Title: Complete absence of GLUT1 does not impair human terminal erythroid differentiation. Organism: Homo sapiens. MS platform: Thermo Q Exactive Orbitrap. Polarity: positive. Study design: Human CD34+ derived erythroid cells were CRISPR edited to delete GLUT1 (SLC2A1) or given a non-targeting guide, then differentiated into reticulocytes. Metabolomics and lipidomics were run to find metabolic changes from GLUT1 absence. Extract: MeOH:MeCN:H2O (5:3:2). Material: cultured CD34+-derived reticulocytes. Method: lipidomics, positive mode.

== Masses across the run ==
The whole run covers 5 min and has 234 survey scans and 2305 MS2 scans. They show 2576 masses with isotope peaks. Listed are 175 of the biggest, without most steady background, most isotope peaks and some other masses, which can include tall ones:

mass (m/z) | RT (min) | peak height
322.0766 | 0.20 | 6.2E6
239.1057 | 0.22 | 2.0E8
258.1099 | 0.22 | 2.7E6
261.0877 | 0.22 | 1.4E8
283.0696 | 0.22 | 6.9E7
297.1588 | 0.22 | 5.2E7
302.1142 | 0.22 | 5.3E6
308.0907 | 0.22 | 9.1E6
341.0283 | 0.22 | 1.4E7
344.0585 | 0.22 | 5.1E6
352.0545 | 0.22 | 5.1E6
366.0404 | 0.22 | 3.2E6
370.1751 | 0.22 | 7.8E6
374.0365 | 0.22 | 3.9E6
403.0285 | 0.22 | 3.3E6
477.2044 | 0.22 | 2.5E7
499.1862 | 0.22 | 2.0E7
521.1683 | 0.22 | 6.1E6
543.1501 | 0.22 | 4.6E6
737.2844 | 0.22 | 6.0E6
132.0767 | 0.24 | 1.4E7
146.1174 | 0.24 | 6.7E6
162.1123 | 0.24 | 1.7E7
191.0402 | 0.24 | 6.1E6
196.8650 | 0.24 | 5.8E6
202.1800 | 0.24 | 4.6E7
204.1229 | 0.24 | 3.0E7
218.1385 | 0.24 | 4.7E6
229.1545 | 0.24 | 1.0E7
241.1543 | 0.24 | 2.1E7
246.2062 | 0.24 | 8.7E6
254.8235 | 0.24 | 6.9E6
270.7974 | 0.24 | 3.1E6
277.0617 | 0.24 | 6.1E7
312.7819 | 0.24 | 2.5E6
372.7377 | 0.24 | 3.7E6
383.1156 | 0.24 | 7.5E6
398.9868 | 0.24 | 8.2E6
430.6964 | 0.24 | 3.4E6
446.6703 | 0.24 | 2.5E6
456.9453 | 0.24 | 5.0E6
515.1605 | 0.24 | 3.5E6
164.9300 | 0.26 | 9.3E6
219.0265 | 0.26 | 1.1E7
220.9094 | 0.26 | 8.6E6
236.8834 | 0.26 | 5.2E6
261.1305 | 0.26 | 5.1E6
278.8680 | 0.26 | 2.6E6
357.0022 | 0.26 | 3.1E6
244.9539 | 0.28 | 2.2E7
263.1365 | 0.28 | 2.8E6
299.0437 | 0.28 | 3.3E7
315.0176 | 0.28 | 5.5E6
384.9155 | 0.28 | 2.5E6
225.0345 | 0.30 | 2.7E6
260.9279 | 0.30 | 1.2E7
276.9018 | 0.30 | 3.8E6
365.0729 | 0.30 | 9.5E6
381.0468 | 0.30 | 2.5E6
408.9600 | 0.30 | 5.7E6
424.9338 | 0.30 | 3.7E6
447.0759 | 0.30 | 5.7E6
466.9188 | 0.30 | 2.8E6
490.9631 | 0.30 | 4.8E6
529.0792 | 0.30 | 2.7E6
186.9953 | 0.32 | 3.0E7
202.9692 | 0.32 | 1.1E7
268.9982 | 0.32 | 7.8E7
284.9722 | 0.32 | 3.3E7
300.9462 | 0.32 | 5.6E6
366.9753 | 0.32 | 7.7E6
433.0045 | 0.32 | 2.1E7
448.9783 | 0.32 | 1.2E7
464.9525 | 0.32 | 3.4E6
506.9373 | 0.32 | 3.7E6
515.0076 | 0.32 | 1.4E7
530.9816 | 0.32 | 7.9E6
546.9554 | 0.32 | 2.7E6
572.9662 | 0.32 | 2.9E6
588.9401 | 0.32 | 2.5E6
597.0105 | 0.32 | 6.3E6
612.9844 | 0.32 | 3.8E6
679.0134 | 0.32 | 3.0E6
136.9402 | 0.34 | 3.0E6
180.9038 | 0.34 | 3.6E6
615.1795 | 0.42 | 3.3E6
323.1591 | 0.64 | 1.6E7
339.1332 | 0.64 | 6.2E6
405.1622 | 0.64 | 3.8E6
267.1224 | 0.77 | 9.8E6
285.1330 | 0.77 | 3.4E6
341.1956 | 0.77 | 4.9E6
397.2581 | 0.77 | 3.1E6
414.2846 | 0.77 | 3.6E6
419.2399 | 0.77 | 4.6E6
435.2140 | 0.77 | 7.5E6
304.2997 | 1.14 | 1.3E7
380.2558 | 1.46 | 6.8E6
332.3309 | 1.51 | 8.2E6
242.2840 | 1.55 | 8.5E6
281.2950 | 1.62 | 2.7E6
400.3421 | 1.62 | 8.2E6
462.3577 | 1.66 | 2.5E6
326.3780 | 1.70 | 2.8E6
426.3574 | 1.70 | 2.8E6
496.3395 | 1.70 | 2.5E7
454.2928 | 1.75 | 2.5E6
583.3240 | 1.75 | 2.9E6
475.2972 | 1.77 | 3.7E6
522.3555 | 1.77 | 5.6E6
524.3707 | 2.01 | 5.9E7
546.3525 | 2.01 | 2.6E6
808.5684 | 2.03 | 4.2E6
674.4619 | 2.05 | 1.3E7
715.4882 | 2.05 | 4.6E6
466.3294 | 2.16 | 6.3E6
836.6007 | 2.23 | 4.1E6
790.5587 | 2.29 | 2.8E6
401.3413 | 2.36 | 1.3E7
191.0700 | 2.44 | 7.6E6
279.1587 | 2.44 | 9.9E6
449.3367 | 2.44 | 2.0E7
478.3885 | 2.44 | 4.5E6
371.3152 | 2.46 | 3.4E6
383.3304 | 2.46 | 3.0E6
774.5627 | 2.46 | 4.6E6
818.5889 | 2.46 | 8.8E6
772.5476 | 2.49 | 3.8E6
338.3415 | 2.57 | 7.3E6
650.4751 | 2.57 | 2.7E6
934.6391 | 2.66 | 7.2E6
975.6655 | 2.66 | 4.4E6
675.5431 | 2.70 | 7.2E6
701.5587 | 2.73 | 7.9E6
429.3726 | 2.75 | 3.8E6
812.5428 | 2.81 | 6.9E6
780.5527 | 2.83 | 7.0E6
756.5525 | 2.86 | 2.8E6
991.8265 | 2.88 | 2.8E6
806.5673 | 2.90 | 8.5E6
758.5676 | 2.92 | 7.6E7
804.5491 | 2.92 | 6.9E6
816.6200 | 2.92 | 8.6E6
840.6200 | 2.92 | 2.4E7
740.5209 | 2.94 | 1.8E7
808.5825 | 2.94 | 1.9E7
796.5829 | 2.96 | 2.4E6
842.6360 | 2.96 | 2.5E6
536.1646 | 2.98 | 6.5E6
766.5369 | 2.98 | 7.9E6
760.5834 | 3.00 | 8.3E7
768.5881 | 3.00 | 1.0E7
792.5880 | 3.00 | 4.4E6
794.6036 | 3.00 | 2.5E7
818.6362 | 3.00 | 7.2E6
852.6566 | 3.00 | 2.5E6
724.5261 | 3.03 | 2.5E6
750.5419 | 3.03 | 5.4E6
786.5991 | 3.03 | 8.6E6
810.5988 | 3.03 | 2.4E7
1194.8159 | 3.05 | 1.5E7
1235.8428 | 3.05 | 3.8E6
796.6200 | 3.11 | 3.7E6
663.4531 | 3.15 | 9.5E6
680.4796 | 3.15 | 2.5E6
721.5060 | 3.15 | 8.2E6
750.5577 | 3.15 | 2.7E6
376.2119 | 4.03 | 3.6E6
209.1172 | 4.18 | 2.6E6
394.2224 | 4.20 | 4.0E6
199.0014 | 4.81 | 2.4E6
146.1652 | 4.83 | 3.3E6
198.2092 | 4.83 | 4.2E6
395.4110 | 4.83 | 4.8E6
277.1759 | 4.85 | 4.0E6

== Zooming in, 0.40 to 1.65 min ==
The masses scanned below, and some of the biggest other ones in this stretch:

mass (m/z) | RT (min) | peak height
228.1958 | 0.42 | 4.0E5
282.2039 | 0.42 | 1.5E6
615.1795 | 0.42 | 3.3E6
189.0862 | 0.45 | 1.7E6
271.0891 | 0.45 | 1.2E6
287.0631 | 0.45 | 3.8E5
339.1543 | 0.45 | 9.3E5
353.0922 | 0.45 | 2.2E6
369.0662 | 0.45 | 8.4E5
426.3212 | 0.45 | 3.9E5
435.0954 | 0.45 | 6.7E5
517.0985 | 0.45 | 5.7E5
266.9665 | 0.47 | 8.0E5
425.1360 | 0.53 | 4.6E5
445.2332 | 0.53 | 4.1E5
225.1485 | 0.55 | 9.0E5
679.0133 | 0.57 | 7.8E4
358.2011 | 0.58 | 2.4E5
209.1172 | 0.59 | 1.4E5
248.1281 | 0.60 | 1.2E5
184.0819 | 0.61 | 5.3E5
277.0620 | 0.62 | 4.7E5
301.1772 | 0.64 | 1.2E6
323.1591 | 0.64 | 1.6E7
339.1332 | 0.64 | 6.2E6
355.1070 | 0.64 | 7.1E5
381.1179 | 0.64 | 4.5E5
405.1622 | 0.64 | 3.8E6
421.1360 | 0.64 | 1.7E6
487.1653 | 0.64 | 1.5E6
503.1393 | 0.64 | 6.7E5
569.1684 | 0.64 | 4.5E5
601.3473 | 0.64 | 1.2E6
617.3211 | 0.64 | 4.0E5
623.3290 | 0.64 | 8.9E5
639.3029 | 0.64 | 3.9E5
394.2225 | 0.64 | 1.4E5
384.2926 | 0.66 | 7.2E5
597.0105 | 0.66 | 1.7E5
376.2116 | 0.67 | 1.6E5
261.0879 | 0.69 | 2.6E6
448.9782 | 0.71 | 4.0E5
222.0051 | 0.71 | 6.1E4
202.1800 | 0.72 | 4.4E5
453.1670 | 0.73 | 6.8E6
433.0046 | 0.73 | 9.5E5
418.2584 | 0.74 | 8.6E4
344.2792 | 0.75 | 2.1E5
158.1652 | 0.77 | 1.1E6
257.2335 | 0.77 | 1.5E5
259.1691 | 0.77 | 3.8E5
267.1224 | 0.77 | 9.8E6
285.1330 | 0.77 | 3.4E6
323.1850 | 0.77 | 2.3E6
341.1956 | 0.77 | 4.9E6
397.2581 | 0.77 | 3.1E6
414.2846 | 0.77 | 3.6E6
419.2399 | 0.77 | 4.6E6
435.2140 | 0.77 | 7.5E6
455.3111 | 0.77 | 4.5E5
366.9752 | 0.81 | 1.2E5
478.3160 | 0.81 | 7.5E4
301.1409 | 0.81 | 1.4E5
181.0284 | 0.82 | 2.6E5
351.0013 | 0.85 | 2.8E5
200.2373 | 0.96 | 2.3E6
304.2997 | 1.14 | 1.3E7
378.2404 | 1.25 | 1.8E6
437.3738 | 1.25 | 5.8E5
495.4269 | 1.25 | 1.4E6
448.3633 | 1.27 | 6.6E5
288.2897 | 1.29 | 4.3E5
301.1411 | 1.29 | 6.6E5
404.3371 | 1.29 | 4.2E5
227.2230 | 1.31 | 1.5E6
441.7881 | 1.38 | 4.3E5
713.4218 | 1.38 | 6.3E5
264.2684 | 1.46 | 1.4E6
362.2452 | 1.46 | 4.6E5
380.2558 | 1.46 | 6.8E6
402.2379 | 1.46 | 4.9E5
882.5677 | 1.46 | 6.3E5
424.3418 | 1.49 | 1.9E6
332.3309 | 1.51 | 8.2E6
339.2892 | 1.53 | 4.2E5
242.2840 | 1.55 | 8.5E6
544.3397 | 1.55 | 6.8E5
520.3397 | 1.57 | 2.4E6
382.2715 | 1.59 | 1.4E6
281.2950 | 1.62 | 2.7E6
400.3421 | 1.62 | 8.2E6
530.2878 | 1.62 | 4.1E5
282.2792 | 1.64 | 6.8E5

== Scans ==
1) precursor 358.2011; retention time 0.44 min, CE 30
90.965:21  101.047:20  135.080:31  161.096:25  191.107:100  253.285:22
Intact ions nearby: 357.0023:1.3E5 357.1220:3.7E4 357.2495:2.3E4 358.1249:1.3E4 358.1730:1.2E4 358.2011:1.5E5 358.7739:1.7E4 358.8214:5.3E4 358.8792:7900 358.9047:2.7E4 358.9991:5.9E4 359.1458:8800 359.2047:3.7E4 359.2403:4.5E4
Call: Likely Bisphenol A diglycidyl ether, CC(C)(c1ccc(OCC2CO2)cc1)c1ccc(OCC2CO2)cc1 (C21H24O4, [M+NH4]+). Confidence 0.86.
Possible structures for C21H24O4 [M+NH4]+ (probability): Bisphenol A diglycidyl ether, CC(C)(c1ccc(OCC2CO2)cc1)c1ccc(OCC2CO2)cc1: 86%; not listed: 14%

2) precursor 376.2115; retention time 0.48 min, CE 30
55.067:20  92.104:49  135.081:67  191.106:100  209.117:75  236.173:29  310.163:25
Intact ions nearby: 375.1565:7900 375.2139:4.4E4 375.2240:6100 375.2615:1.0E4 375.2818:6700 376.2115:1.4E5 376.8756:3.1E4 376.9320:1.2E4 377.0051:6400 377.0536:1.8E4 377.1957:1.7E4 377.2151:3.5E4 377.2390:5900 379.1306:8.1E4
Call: Ion formula C21H30NO5+; adduct and structure open. Another ion of the same compound would help confirm this.

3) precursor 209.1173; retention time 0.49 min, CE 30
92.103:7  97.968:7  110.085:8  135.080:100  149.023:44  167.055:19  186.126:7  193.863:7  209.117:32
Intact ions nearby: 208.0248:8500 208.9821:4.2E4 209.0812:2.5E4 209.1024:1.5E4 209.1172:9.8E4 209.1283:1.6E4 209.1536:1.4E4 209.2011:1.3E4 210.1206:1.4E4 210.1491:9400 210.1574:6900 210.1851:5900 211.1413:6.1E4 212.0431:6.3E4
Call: Likely formula C12H16O3 ([M+H]+, ion C12H17O3+). A better scan would help confirm this. Confidence 0.77. The spectrum may be mixed.

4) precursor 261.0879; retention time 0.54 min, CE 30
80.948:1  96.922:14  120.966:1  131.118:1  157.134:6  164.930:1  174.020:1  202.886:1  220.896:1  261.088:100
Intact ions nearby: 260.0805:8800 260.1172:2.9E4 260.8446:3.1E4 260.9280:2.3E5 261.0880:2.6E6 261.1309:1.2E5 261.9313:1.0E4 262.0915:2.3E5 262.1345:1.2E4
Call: Ion formula probably C8H18N2NaO4S+.

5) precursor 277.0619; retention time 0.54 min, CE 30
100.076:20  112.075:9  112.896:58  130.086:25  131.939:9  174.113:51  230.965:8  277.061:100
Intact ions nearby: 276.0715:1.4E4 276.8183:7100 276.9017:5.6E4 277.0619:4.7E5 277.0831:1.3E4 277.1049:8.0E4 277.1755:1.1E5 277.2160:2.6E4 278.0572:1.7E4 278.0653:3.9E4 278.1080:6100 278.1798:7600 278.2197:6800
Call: Ion formula C8H18KN2O4S+; adduct and structure open. Another ion of the same compound would help confirm this. Confidence 0.92.

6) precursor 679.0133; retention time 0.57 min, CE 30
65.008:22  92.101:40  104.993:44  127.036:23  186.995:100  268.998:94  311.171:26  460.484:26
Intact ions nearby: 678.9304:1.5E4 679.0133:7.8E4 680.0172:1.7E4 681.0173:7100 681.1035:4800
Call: Probably not a sample metabolite as such: salt cluster ion, C16H24O16Na9+. Confidence 0.62.

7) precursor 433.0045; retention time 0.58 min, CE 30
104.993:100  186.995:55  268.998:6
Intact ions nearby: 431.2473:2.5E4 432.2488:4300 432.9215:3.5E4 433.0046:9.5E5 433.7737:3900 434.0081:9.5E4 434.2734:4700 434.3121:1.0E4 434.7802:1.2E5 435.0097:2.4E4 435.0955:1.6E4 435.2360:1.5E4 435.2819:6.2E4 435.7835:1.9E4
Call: Probably not a sample metabolite as such: salt cluster ion, C10H15O10Na6+. Confidence 0.87.

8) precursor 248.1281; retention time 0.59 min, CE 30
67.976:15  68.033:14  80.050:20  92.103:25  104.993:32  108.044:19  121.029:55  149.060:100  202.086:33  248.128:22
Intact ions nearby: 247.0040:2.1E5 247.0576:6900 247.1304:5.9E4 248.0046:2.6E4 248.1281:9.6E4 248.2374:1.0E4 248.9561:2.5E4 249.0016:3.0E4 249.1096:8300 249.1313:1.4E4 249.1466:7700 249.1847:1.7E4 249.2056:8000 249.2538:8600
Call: Ion formula C14H18NO3+; adduct and structure open. Confidence 0.99.

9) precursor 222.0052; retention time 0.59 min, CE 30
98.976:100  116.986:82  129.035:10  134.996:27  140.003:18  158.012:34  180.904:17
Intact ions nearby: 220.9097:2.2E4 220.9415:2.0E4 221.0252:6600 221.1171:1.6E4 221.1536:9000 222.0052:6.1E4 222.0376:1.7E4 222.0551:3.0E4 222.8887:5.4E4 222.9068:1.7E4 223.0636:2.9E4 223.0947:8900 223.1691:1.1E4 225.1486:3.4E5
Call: Probably not a sample metabolite as such: calcium adduct ion, CaC5H10O7+. Confidence 0.91. The spectrum may be mixed.

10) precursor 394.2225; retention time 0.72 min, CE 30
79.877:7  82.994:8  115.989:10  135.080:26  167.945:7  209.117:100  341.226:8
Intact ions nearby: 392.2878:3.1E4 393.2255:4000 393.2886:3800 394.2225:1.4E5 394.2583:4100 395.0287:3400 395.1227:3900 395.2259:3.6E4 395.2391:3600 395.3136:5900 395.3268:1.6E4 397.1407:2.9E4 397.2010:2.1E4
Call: Likely Bisphenol A bis(2,3-dihydroxypropyl) ether, CC(C)(c1ccc(OCC(O)CO)cc1)c1ccc(OCC(O)CO)cc1 (C21H28O6, [M+NH4]+). Confidence 0.84.
Possible structures for C21H28O6 [M+NH4]+ (probability): Bisphenol A bis(2,3-dihydroxypropyl) ether, CC(C)(c1ccc(OCC(O)CO)cc1)c1ccc(OCC(O)CO)cc1: 84%; not listed: 16%

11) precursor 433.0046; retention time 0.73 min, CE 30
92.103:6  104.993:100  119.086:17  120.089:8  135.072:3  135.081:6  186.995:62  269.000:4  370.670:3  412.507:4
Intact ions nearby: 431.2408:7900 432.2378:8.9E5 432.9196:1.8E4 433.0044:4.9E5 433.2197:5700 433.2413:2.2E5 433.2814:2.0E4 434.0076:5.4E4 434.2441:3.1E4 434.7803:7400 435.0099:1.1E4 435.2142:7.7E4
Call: Probably not a sample metabolite as such: salt cluster ion, C10H15O10Na6+. Confidence 0.87.

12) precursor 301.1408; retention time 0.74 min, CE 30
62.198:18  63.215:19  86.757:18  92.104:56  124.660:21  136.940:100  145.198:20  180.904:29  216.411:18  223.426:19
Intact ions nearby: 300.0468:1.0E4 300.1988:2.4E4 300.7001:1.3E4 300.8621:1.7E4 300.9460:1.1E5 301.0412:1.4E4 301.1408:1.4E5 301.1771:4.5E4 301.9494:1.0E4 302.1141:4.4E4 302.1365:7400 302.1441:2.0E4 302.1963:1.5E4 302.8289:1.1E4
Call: Ion formula C16H22NaO4+; adduct and structure open. Another ion of the same compound would help confirm this. Some main peaks are unassigned, so the spectrum may be mixed. The spectrum may be mixed.

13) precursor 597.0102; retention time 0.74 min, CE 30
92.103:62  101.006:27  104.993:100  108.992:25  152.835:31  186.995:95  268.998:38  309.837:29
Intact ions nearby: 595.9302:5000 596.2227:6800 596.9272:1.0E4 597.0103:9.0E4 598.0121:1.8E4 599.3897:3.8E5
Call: Probably not a sample metabolite as such: salt cluster ion, C14H21O14Na8+. Confidence 0.92.

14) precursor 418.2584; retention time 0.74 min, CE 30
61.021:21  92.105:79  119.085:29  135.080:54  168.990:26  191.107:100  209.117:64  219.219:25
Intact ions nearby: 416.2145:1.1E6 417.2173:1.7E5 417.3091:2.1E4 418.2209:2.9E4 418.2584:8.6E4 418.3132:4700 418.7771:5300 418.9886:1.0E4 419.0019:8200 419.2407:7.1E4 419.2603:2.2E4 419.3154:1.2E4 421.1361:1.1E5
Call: Likely formula C24H32O5 ([M+NH4]+, ion C24H36NO5+). Confidence 0.83. Class: Benzene and substituted derivatives.

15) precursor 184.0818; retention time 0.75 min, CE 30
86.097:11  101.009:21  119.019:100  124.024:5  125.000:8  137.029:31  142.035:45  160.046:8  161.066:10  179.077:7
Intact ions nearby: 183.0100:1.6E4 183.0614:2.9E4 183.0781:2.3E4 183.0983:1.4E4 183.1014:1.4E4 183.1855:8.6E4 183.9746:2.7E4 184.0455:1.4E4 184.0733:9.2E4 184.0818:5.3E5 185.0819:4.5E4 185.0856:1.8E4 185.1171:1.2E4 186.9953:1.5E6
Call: Probably not a sample metabolite as such: magnesium adduct ion, MgC7H14NO3+. Confidence 0.67.

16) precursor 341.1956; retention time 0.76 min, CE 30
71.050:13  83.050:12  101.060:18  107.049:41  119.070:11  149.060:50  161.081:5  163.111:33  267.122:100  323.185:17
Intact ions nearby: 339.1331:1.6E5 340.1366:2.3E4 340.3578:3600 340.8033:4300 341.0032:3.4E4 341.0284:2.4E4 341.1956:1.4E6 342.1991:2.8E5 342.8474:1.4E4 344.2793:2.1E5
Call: Ion formula C18H29O6+; adduct and structure open. Confidence 1.00.

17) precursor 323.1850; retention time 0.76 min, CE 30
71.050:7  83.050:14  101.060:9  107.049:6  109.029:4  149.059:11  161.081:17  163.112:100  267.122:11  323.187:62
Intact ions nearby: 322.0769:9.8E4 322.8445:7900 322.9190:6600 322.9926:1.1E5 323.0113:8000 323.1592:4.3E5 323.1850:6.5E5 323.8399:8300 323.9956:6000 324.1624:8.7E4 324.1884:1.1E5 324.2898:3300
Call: Comes out with scan 16, whose fragments include this mass, so it may be a piece formed before the scan. From this scan alone: Ion formula probably C18H27O5+. Confidence 0.60.

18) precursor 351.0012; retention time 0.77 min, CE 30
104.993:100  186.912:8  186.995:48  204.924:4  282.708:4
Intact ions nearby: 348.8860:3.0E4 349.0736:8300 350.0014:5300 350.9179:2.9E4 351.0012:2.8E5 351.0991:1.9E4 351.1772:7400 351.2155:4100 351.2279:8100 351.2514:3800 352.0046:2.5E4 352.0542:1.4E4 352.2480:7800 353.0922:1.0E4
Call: Probably not a sample metabolite as such: salt cluster ion, C8H12O8Na5+. Confidence 0.97.

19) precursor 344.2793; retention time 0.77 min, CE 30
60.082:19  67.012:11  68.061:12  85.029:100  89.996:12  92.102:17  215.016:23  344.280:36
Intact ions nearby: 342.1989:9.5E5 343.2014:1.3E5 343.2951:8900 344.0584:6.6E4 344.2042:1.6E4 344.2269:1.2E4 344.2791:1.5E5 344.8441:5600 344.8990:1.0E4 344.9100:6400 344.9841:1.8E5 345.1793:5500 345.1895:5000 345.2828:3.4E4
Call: Ion formula C19H38NO4+; adduct and structure open. Confidence 0.94. Class: Fatty Acyls.

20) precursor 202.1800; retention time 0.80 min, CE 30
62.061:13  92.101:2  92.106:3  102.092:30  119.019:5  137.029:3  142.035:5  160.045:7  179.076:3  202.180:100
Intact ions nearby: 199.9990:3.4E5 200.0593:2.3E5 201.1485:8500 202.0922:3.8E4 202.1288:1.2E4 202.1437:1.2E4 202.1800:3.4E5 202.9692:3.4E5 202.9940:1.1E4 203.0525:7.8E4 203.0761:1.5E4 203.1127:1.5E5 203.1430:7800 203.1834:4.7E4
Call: Likely 4-Hydroxy-1-(2-hydroxyethyl)-2,2,6,6-tetramethylpiperidine, CC1(C)CC(O)CC(C)(C)N1CCO (C11H23NO2, [M+H]+). Confidence 0.82.
Possible structures for C11H23NO2 [M+H]+ (probability): 4-Hydroxy-1-(2-hydroxyethyl)-2,2,6,6-tetramethylpiperidine, CC1(C)CC(O)CC(C)(C)N1CCO: 82%; not listed: 18%

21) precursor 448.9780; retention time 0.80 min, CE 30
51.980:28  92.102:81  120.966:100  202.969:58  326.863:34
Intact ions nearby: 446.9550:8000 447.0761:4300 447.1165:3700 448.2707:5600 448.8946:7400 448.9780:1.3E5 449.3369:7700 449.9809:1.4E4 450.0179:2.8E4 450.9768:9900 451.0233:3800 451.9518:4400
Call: Reads as inorganic or metal-containing ion. Confidence 0.65.

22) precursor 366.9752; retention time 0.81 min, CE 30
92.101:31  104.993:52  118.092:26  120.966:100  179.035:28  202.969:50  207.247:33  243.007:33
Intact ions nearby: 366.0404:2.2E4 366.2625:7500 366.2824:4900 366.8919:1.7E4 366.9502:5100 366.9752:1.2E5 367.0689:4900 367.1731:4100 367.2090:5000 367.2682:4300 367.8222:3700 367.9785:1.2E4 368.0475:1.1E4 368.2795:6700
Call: Probably not a sample metabolite as such: salt cluster ion, C6H12O10PNa4+. Confidence 0.85.

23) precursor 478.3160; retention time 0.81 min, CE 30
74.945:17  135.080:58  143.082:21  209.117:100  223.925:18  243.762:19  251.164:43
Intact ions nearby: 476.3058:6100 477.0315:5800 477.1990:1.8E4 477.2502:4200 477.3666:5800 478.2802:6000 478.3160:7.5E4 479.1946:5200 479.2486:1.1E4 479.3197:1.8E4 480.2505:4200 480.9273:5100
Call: Ion formula probably C27H44NO6+. A better scan would help confirm this.

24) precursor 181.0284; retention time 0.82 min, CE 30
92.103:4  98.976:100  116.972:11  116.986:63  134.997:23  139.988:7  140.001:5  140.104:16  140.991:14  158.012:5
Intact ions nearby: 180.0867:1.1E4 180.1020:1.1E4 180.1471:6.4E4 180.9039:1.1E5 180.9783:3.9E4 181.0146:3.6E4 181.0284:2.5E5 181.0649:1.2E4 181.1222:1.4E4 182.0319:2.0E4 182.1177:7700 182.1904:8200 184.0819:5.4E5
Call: Probably not a sample metabolite as such: calcium adduct ion, CaC6H9N2O2+. Confidence 0.68. The spectrum may be mixed.

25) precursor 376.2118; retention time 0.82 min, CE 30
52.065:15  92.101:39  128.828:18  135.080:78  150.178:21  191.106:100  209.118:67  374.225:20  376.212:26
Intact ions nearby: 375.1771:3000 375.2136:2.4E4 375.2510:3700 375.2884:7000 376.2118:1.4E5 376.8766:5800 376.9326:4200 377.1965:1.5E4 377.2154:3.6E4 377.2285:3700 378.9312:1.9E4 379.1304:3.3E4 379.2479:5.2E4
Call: Ion formula C21H30NO5+; adduct and structure open. A better scan would help confirm this.

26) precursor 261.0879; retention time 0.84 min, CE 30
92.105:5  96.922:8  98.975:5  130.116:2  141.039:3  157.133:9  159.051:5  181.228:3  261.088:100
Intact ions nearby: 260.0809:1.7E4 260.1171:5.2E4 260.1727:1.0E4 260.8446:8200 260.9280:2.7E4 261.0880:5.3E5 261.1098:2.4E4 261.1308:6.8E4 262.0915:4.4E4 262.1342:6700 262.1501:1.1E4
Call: Likely 4-(2-Hydroxyethyl)-1-piperazineethanesulfonic acid, O=S(=O)(O)CCN1CCN(CCO)CC1 (C8H18N2O4S, [M+Na]+). Another ion of the same compound would help confirm this. Confidence 0.77.

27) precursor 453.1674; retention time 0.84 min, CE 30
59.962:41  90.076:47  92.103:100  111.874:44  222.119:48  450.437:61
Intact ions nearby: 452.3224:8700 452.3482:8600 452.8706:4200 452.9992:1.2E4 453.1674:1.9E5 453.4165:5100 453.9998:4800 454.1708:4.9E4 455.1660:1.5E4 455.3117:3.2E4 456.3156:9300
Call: Ion formula probably C24H30KO6+. Another ion of the same compound would help confirm this. Some main peaks are unassigned, so the spectrum may be mixed.

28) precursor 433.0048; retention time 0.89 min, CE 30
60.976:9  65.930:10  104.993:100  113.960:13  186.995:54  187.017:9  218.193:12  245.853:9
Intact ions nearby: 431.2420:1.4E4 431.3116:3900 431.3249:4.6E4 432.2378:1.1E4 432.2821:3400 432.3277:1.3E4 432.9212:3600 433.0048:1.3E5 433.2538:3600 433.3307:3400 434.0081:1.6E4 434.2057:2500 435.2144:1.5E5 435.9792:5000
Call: Probably not a sample metabolite as such: salt cluster ion, C10H15O10Na6+. A better scan would help confirm this. Confidence 0.85.

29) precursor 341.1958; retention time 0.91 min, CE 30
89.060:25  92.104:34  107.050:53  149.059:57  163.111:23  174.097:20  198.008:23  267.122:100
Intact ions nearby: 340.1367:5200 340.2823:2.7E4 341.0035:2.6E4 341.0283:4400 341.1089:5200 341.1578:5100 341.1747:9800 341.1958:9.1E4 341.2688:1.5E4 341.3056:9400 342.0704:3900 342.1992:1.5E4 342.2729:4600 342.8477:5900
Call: Ion formula C18H29O6+; adduct and structure open. A better scan would help confirm this.

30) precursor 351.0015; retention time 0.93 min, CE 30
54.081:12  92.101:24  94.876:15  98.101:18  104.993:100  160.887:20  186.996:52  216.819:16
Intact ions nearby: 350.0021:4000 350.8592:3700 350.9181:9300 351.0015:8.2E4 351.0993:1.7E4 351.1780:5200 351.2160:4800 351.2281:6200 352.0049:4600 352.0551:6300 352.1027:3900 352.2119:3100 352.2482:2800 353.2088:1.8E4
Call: Probably not a sample metabolite as such: salt cluster ion, C8H12O8Na5+. Confidence 0.81.

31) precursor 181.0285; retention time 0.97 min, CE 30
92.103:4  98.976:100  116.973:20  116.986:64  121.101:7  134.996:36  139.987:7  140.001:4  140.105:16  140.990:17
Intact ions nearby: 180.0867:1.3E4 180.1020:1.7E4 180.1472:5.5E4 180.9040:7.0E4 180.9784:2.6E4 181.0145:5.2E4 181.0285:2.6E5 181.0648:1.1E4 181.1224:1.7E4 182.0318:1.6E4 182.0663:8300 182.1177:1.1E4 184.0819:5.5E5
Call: Reads as inorganic or metal-containing ion. Confidence 0.80.

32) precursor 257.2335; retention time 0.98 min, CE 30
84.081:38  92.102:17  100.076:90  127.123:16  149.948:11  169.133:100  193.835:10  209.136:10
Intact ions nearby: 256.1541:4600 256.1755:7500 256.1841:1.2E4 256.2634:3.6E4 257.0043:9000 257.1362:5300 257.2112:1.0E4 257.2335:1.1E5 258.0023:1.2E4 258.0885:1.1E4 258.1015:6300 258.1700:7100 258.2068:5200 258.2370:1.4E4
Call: Likely formula C13H28N4O ([M+H]+, ion C13H29N4O+). Confidence 0.72.

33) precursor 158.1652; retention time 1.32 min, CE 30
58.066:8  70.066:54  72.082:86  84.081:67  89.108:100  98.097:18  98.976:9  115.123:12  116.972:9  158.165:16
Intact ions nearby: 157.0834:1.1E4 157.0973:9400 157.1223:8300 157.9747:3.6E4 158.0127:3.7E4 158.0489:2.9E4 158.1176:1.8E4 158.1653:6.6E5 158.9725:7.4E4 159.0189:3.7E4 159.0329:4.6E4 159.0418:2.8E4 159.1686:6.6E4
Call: Likely formula C8H19N3 ([M+H]+, ion C8H20N3+). Confidence 0.96.
Possible structures for C8H19N3 [M+H]+ (probability): NCC=CCNCCCCN (in silico): 15%; CNCCCNCC=CCN (in silico): 3%; not listed: 82%

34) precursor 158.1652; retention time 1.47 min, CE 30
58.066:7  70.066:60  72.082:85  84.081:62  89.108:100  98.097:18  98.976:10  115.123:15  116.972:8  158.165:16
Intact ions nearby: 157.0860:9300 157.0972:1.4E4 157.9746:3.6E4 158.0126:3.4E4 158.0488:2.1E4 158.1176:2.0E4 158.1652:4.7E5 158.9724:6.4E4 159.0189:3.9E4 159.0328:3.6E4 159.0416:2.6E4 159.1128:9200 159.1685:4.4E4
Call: Likely formula C8H19N3 ([M+H]+, ion C8H20N3+). Confidence 0.96.
Possible structures for C8H19N3 [M+H]+ (probability): NCC=CCNCCCCN (in silico): 15%; CNCCCNCC=CCN (in silico): 3%; not listed: 82%

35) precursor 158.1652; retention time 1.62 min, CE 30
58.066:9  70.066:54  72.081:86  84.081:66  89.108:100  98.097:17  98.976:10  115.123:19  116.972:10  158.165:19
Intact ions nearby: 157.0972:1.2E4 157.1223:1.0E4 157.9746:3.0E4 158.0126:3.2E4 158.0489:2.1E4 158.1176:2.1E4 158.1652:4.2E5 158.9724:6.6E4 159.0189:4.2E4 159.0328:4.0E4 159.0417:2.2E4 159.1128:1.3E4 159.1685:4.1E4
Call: Likely formula C8H19N3 ([M+H]+, ion C8H20N3+). Confidence 0.95.
Possible structures for C8H19N3 [M+H]+ (probability): NCC=CCNCCCCN (in silico): 15%; CNCCCNCC=CCN (in silico): 3%; not listed: 82%

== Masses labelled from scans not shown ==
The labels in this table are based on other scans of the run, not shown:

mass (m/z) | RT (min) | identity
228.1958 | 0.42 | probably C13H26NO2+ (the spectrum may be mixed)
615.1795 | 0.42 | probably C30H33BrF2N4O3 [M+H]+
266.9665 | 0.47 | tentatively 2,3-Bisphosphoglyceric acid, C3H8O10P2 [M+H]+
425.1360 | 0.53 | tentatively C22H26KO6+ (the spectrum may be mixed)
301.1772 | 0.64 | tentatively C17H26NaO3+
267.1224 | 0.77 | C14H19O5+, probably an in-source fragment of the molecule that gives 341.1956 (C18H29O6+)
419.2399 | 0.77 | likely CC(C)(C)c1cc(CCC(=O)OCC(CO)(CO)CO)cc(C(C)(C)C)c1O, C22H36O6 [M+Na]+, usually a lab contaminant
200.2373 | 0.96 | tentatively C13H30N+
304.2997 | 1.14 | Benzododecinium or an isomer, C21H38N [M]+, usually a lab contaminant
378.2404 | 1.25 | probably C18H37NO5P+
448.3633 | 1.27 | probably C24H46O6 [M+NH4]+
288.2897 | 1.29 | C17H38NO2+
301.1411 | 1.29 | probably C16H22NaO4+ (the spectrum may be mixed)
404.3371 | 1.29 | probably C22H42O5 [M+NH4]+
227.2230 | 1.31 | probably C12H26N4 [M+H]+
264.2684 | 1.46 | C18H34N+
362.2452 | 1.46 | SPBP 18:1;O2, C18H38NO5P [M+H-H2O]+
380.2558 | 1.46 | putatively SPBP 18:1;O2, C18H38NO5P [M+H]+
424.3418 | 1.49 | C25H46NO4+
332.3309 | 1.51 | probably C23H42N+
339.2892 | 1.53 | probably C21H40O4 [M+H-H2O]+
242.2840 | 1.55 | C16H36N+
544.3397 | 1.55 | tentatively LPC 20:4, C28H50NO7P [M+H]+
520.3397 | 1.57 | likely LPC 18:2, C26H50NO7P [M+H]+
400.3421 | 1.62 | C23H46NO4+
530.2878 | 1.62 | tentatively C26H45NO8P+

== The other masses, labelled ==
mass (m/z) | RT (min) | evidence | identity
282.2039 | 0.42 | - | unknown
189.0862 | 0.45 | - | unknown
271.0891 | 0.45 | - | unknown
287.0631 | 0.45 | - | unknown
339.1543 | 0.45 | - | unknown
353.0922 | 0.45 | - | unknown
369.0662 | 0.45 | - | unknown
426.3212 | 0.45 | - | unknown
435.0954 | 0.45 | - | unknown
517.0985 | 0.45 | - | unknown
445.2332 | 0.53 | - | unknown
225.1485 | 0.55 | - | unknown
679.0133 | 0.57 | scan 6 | probably a salt cluster ion
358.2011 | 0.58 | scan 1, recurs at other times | likely Bisphenol A diglycidyl ether, C21H24O4 [M+NH4]+, usually a lab contaminant (perhaps background, or a peak's tail)
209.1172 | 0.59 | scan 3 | probably C12H16O3 [M+H]+ (the spectrum may be mixed)
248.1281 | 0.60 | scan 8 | C14H18NO3+
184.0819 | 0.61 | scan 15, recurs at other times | probably a magnesium adduct ion (perhaps background, or a peak's tail)
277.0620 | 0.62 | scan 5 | probably C8H18KN2O4S+
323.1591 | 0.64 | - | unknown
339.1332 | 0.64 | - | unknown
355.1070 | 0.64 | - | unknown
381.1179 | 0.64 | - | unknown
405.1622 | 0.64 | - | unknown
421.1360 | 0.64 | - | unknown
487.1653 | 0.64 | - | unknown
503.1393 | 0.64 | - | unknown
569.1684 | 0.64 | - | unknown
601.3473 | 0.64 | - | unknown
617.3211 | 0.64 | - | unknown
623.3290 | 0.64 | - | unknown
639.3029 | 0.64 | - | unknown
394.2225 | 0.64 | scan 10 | likely Bisphenol A bis(2,3-dihydroxypropyl) ether, C21H28O6 [M+NH4]+, usually a lab contaminant
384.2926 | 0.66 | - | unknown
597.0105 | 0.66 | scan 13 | probably a salt cluster ion
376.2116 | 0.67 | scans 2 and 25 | probably C21H30NO5+
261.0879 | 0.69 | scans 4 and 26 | likely 4-(2-Hydroxyethyl)-1-piperazineethanesulfonic acid, C8H18N2O4S [M+Na]+, usually a lab contaminant
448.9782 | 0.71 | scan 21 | probably an inorganic or metal-containing ion
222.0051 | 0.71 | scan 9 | probably a calcium adduct ion
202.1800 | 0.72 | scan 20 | likely 4-Hydroxy-1-(2-hydroxyethyl)-2,2,6,6-tetramethylpiperidine, C11H23NO2 [M+H]+, usually a lab contaminant
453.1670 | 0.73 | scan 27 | tentatively C24H30KO6+ (the spectrum may be mixed)
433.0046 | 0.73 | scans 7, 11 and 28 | probably a salt cluster ion
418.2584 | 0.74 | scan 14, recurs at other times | probably C24H32O5 [M+NH4]+ (perhaps background, or a peak's tail)
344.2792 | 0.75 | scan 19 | C19H38NO4+
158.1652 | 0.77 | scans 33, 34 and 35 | probably C8H19N3 [M+H]+
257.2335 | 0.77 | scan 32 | probably C13H28N4O [M+H]+
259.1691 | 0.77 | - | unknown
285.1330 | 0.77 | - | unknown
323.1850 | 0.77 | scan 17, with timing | C18H27O5+, probably an in-source fragment of the molecule that gives 341.1956 (C18H29O6+)
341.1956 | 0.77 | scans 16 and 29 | C18H29O6+
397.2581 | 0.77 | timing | probably [M+H]+ of the molecule that gives 419.2399 (C22H36O6), usually a lab contaminant
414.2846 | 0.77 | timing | probably [M+NH4]+ of the molecule that gives 419.2399 (C22H36O6), usually a lab contaminant
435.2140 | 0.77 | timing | probably [M+K]+ of the molecule that gives 419.2399 (C22H36O6), usually a lab contaminant
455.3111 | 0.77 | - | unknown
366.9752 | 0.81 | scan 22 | probably a salt cluster ion
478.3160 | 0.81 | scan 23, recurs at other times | tentatively C27H44NO6+ (perhaps background, or a peak's tail)
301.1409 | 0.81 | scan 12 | probably C16H22NaO4+ (the spectrum may be mixed)
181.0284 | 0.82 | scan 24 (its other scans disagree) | probably a calcium adduct ion
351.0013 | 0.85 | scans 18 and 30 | probably a salt cluster ion
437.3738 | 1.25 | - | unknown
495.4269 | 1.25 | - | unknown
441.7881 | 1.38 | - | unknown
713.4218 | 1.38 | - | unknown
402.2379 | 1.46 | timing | probably [M+Na]+ of the molecule that gives 380.2558 (putatively SPBP 18:1;O2)
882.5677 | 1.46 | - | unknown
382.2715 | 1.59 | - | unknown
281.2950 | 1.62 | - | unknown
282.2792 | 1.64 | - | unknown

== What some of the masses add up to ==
- At 0.77 min, 4 masses probably come from one molecule, likely CC(C)(C)c1cc(CCC(=O)OCC(CO)(CO)CO)cc(C(C)(C)C)c1O (C22H36O6), usually a lab contaminant: 419.2399 [M+Na]+, 397.2581 [M+H]+, 414.2846 [M+NH4]+ and 435.2140 [M+K]+.
- At 1.46 min, 2 masses probably come from one molecule, putatively SPBP 18:1;O2 (C18H38NO5P): 380.2558 [M+H]+ and 402.2379 [M+Na]+.